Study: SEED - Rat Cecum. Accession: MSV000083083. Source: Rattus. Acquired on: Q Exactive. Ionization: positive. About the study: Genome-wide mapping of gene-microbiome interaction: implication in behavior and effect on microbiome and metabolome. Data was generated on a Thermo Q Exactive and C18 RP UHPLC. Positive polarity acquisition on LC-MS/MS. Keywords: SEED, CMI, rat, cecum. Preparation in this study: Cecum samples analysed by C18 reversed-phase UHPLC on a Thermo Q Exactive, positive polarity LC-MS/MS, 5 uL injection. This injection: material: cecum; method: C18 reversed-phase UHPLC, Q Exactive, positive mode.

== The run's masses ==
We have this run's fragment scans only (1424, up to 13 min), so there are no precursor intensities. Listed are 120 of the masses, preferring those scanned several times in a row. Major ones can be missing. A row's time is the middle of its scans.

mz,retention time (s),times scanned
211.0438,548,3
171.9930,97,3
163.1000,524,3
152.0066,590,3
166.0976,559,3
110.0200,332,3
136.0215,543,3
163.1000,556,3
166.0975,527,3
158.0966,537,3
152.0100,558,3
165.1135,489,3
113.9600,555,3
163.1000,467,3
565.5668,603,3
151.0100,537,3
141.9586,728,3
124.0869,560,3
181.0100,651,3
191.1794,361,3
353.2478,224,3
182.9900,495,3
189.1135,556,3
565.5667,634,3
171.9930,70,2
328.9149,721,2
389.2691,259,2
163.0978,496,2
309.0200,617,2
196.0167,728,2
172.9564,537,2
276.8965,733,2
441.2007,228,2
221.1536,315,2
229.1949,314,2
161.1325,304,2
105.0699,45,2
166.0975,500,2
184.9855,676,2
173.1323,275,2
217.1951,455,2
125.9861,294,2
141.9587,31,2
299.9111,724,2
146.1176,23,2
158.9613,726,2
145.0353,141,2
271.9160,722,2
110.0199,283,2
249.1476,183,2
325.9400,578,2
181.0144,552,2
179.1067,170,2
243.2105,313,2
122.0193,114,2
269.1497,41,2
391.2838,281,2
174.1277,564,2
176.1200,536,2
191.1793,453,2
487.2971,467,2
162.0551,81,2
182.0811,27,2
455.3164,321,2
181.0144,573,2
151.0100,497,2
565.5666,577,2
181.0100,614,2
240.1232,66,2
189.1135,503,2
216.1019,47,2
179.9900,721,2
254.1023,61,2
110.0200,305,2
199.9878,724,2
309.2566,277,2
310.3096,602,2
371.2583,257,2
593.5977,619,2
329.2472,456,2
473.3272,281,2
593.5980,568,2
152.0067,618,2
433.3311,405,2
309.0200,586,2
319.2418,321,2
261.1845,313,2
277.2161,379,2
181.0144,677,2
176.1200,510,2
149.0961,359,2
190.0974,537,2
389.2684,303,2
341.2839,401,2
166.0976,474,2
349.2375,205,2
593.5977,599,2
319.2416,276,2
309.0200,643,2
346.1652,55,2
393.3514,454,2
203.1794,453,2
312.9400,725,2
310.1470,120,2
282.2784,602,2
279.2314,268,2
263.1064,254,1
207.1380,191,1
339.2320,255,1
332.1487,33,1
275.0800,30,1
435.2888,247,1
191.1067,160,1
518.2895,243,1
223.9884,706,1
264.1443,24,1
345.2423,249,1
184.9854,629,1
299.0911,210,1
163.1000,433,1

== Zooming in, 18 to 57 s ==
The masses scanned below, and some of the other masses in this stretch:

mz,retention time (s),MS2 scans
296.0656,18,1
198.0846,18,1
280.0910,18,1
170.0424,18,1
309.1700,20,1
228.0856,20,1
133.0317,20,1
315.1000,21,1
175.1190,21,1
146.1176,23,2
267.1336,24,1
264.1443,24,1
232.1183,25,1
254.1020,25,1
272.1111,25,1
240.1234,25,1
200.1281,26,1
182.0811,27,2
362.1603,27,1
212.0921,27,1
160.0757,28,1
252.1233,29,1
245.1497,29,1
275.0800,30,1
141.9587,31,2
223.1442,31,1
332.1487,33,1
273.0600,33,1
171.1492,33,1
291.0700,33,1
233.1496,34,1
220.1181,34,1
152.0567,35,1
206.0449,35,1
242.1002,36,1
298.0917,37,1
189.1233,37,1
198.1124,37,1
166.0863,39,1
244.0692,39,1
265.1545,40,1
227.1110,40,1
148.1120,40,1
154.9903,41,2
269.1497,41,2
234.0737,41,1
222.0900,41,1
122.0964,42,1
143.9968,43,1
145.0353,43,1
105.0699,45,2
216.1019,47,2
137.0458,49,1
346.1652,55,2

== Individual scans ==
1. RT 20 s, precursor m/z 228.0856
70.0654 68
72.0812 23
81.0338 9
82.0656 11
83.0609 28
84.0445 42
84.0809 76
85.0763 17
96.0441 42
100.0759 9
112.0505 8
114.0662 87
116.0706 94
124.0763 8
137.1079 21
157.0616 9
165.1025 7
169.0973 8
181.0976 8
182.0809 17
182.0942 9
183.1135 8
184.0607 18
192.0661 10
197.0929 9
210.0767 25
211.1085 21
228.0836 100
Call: Losses from the precursor: CH2O2 to 182.0809, C5H8O4 to 96.0441. Fragments with one fitting formula: 165.1025 C9H13N2O+, 124.0763 C7H10NO+, 116.0706 C5H10NO2+, 112.0505 C4H6N3O+, 100.0759 C5H10NO+, 96.0441 C5H6NO+, 85.0763 C4H9N2+, 84.0809 C5H10N+, 84.0445 C4H6NO+, 83.0609 C4H7N2+, 82.0656 C5H8N+, 81.0338 C5H5O+, 72.0812 C4H10N+, 70.0654 C4H8N+.

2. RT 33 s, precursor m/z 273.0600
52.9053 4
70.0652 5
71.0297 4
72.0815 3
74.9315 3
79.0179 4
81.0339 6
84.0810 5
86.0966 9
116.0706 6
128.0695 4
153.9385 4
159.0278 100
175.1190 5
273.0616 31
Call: C10H10N4NaO4+; most likely C10H10N4O4 as [M+Na]+. No structure assigned. Estimated probability 0.79.
Structure candidates for C10H10N4O4 [M+Na]+, most likely first:
  O=c1[nH]cnc2c1ncn2C1OC(CO)C2OC21: 0.09
  O=c1[nH]cnc2c1ncn2C1OC(CO)=CC1O: 0.03
  none of these: 0.88
Peak formulas, by exact mass:
  70.0652 C4H8N+
  81.0339 C5H5O+
  159.0278 C5H4N4NaO+
  273.0616 precursor

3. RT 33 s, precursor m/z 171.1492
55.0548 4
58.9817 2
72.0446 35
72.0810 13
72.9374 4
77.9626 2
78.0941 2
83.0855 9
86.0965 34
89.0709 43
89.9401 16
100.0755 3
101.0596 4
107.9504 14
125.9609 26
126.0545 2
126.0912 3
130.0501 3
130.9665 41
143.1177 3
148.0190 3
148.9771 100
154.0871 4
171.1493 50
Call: Ion formula probably C9H19N2O+. Some main peaks are unassigned, so the spectrum may be mixed.

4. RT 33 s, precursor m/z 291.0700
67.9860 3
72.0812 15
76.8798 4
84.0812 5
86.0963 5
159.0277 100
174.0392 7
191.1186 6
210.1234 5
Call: [M+Na]+ of C10H12N4O5, probably Inosine, O=c1nc[nH]c2c1ncn2C1OC(CO)C(O)C1O. Estimated probability 0.73. Class: Purine nucleosides.
Structure candidates for C10H12N4O5 [M+Na]+, most likely first:
  Inosine, O=c1nc[nH]c2c1ncn2C1OC(CO)C(O)C1O: 0.73
  Allopurinol riboside, OCC1OC(n2ncc3c(O)ncnc32)C(O)C1O: 0.06
  none of these: 0.21
Peak formulas, by exact mass:
  72.0812 C4H10N+
  84.0812 C5H10N+
  159.0277 C5H4N4NaO+
  174.0392 C6H8NO5+

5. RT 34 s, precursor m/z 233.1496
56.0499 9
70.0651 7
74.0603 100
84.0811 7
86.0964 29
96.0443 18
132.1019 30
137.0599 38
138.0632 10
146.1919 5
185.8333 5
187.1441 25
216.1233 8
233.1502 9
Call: C10H21N2O4+; most likely C10H20N2O4 as [M+H]+. No structure assigned. Estimated probability 0.94. Class: Carboxylic acids and derivatives.
Peak formulas, by exact mass:
  56.0499 C3H6N+
  70.0651 C4H8N+
  74.0603 C3H8NO+
  84.0811 C5H10N+
  86.0964 C5H12N+
  96.0443 C5H6NO+
  132.1019 C6H14NO2+
  137.0599 C8H9O2+
  187.1441 C9H19N2O2+
  216.1233 C10H18NO4+
  233.1502 precursor

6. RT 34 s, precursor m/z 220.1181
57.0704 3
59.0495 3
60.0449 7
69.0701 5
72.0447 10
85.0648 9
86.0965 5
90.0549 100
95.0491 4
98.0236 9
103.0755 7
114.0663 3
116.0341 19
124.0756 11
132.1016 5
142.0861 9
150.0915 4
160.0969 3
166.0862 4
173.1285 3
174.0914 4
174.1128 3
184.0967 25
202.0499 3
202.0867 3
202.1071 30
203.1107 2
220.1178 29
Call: [M+H]+ of pantothenic acid (C9H17NO5); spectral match. CC(C)(CO)C(O)C(=O)NCCC(=O)O. Belongs to Organic oxygen compounds / Organooxygen compounds.
Peak formulas, by exact mass:
  57.0704 C4H9+
  59.0495 C3H7O+
  69.0701 C5H9+
  72.0447 C3H6NO+
  85.0648 C5H9O+
  86.0965 C5H12N+
  90.0549 C3H8NO2+
  95.0491 C6H7O+
  98.0236 C4H4NO2+
  103.0755 C5H11O2+
  116.0341 C4H6NO3+
  124.0756 C7H10NO+
  142.0861 C7H12NO2+
  160.0969 C7H14NO3+
  166.0862 C9H12NO2+
  174.1128 C8H16NO3+
  184.0967 C9H14NO3+
  202.1071 C9H16NO4+
  220.1178 precursor

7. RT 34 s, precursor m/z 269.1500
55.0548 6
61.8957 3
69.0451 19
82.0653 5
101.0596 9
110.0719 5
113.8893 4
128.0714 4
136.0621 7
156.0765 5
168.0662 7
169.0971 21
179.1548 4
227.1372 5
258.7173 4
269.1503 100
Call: Ion formula probably C13H21N2O4+. This scan alone may not settle the call. Estimated probability 0.76.
Structure candidates for C13H21N2O4 [M]+, most likely first:
  O=C(O)CCCCn1cc[n+](CCCCC(=O)O)c1 (in silico): 0.10
  none of these: 0.90
Peak formulas, by exact mass:
  55.0548 C4H7+
  69.0451 C3H5N2+
  82.0653 C5H8N+
  101.0596 C5H9O2+
  128.0714 C6H10NO2+
  136.0621 C7H8N2O+•
  168.0662 C8H10NO3+
  169.0971 C8H13N2O2+
  179.1548 C11H19N2+
  269.1503 precursor

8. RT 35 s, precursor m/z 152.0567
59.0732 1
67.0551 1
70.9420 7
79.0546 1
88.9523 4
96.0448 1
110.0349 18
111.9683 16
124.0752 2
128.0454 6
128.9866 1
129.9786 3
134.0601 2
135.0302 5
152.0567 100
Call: The ion is C5H6N5O+.

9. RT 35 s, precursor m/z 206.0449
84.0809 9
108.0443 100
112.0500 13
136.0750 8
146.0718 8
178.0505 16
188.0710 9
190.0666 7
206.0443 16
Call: The ion is C10H8NO4+. This scan alone may not settle the call. Estimated probability 0.97.
Peak formulas, by exact mass:
  108.0443 C6H6NO+
  178.0505 C9H8NO3+
  206.0443 precursor

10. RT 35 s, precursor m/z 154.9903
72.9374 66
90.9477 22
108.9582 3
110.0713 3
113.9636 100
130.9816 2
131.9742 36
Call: Likely inorganic or metal-containing ion. Estimated probability 0.80.

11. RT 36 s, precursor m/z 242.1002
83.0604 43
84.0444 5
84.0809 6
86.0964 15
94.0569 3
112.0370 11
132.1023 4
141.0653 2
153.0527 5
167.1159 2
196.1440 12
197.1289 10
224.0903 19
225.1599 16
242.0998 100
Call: Appears at about the same time as scan 6, and the two masses fit one molecule, C9H17NO5, as [M+H]+ there and [M+Na]+ here. The ion is then C9H17NNaO5+.

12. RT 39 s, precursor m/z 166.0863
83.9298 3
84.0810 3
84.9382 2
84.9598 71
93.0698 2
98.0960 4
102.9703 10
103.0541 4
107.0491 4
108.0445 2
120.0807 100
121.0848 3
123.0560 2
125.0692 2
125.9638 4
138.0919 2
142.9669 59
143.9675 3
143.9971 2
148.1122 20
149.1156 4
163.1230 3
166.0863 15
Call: [M+H]+ of C9H11NO2, probably Phenylalanine, NC(Cc1ccccc1)C(=O)O. Some main peaks are unassigned, so the spectrum may be mixed.

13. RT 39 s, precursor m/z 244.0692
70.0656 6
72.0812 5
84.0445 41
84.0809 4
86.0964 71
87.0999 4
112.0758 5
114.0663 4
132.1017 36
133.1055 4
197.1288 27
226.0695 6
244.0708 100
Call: Fragments with one fitting formula: 114.0663 C4H8N3O+, 112.0758 C6H10NO+, 84.0445 C4H6NO+, 70.0656 C4H8N+.

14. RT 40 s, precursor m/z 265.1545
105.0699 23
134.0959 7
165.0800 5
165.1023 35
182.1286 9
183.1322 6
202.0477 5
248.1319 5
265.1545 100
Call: Ion formula probably C14H21N2O3+. Estimated probability 0.60.
Peak formulas, by exact mass:
  105.0699 C8H9+
  134.0959 C9H12N+
  165.1023 C9H13N2O+
  265.1545 precursor

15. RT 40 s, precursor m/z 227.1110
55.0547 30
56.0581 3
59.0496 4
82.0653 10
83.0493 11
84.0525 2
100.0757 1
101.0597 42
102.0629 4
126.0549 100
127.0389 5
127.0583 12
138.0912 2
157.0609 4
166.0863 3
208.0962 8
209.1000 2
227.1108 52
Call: C11H16NO4+; most likely C11H15NO4 as [M+H]+. No structure assigned. The selected precursor is its M+1 isotope peak. Estimated probability 0.89.

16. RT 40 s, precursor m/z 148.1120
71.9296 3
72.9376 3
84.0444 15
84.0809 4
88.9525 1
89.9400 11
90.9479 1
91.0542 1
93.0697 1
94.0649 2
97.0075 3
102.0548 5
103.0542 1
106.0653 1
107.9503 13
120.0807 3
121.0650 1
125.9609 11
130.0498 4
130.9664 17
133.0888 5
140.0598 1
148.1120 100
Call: The ion is C10H14N+. This ion alone may not settle the call.

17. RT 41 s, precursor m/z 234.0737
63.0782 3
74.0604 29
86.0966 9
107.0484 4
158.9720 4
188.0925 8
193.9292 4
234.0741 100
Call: Ion formula probably C10H13NNaO4+. This ion alone may not settle the call. Estimated probability 0.87.
Peak formulas, by exact mass:
  74.0604 C3H8NO+
  107.0484 C7H7O+
  234.0741 precursor

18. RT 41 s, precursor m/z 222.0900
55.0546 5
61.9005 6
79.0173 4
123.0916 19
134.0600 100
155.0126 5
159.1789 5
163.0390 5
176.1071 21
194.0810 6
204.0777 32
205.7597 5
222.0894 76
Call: Fragments with one fitting formula: 55.0546 C4H7+.

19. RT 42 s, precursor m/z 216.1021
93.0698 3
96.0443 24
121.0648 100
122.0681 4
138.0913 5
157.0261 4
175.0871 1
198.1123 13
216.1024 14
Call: C13H14NO2+; most likely C13H13NO2 as [M+H]+. No structure assigned. Estimated probability 0.80.
Peak formulas, by exact mass:
  96.0443 C5H6NO+
  121.0648 C8H9O+
  216.1024 precursor

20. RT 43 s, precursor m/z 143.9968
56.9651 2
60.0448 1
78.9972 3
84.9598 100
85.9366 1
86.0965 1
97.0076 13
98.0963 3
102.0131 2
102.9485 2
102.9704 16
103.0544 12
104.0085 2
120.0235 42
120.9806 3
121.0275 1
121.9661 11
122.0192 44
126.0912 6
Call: Likely inorganic or metal-containing ion. This scan alone may not settle the call. Estimated probability 0.78.

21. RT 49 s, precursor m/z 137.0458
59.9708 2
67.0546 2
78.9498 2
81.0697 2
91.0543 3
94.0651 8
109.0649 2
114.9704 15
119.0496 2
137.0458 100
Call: The ion is C5H5N4O+.

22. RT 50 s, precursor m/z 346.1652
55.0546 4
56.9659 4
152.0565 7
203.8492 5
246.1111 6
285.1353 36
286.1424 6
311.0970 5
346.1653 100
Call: Ion formula probably C19H24NO5+. This scan alone may not settle the call. Estimated probability 0.70.
Structure candidates for C19H23NO5 [M+H]+, most likely first:
  Tretoquinol, COc1cc(CC2NCCc3cc(O)c(O)cc32)cc(OC)c1OC: 0.12
  none of these: 0.88
Peak formulas, by exact mass:
  55.0546 C4H7+
  285.1353 C17H19NO3+•
  346.1653 precursor

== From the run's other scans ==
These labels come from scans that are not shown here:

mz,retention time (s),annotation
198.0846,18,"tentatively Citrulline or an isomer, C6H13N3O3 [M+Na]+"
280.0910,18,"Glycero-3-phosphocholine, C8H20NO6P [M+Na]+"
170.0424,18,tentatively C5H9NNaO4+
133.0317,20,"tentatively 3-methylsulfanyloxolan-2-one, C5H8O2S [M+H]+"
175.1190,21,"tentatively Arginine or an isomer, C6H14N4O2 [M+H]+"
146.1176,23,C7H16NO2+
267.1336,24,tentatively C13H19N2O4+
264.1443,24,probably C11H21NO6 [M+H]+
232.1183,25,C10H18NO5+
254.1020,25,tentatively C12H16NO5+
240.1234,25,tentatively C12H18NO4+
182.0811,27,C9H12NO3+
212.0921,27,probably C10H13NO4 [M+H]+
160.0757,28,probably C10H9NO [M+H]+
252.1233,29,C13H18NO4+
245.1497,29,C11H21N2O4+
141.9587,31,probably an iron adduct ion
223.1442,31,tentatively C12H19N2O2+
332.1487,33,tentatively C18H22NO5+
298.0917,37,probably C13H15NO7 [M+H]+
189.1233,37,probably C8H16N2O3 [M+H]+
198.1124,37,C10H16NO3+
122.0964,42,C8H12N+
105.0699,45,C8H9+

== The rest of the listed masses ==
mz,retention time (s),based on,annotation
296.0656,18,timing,probably [M+K]+ of the molecule that gives 280.0910 (Glycero-3-phosphocholine)
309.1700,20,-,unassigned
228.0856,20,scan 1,unassigned
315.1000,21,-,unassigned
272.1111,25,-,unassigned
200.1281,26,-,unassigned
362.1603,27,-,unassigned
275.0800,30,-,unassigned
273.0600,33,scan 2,probably C10H10N4O4 [M+Na]+
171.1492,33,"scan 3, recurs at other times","tentatively C9H19N2O+ (the spectrum may be mixed) (perhaps background, or a peak's tail)"
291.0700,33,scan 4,"likely Inosine, C10H12N4O5 [M+Na]+"
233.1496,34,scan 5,probably C10H20N2O4 [M+H]+
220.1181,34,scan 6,"putatively pantothenic acid, C9H17NO5 [M+H]+"
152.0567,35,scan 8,probably C5H6N5O+
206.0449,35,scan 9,probably C10H8NO4+
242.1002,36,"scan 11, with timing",probably [M+Na]+ of the molecule that gives 220.1181 (putatively pantothenic acid)
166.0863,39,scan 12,"likely Phenylalanine, C9H11NO2 [M+H]+ (the spectrum may be mixed)"
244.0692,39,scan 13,unassigned
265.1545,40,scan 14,tentatively C14H21N2O3+
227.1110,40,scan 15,perhaps an isotope peak of C11H16NO4+
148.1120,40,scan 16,probably C10H14N+
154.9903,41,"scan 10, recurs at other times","probably an inorganic or metal-containing ion (perhaps background, or a peak's tail)"
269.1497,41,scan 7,tentatively C13H21N2O4+
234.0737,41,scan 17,tentatively C10H13NNaO4+
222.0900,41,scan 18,unassigned
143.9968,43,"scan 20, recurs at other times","probably an inorganic or metal-containing ion (perhaps background, or a peak's tail)"
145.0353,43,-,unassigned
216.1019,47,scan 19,probably C13H13NO2 [M+H]+
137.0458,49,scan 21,probably C5H5N4O+
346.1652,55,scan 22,tentatively C19H24NO5+

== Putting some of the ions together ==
- At 18 s, 2 masses probably come from one molecule, Glycero-3-phosphocholine (C8H20NO6P): 280.0910 [M+Na]+ and 296.0656 [M+K]+.
- At 34 s, 2 masses probably come from one molecule, putatively pantothenic acid (C9H17NO5): 220.1181 [M+H]+ and 242.1002 [M+Na]+.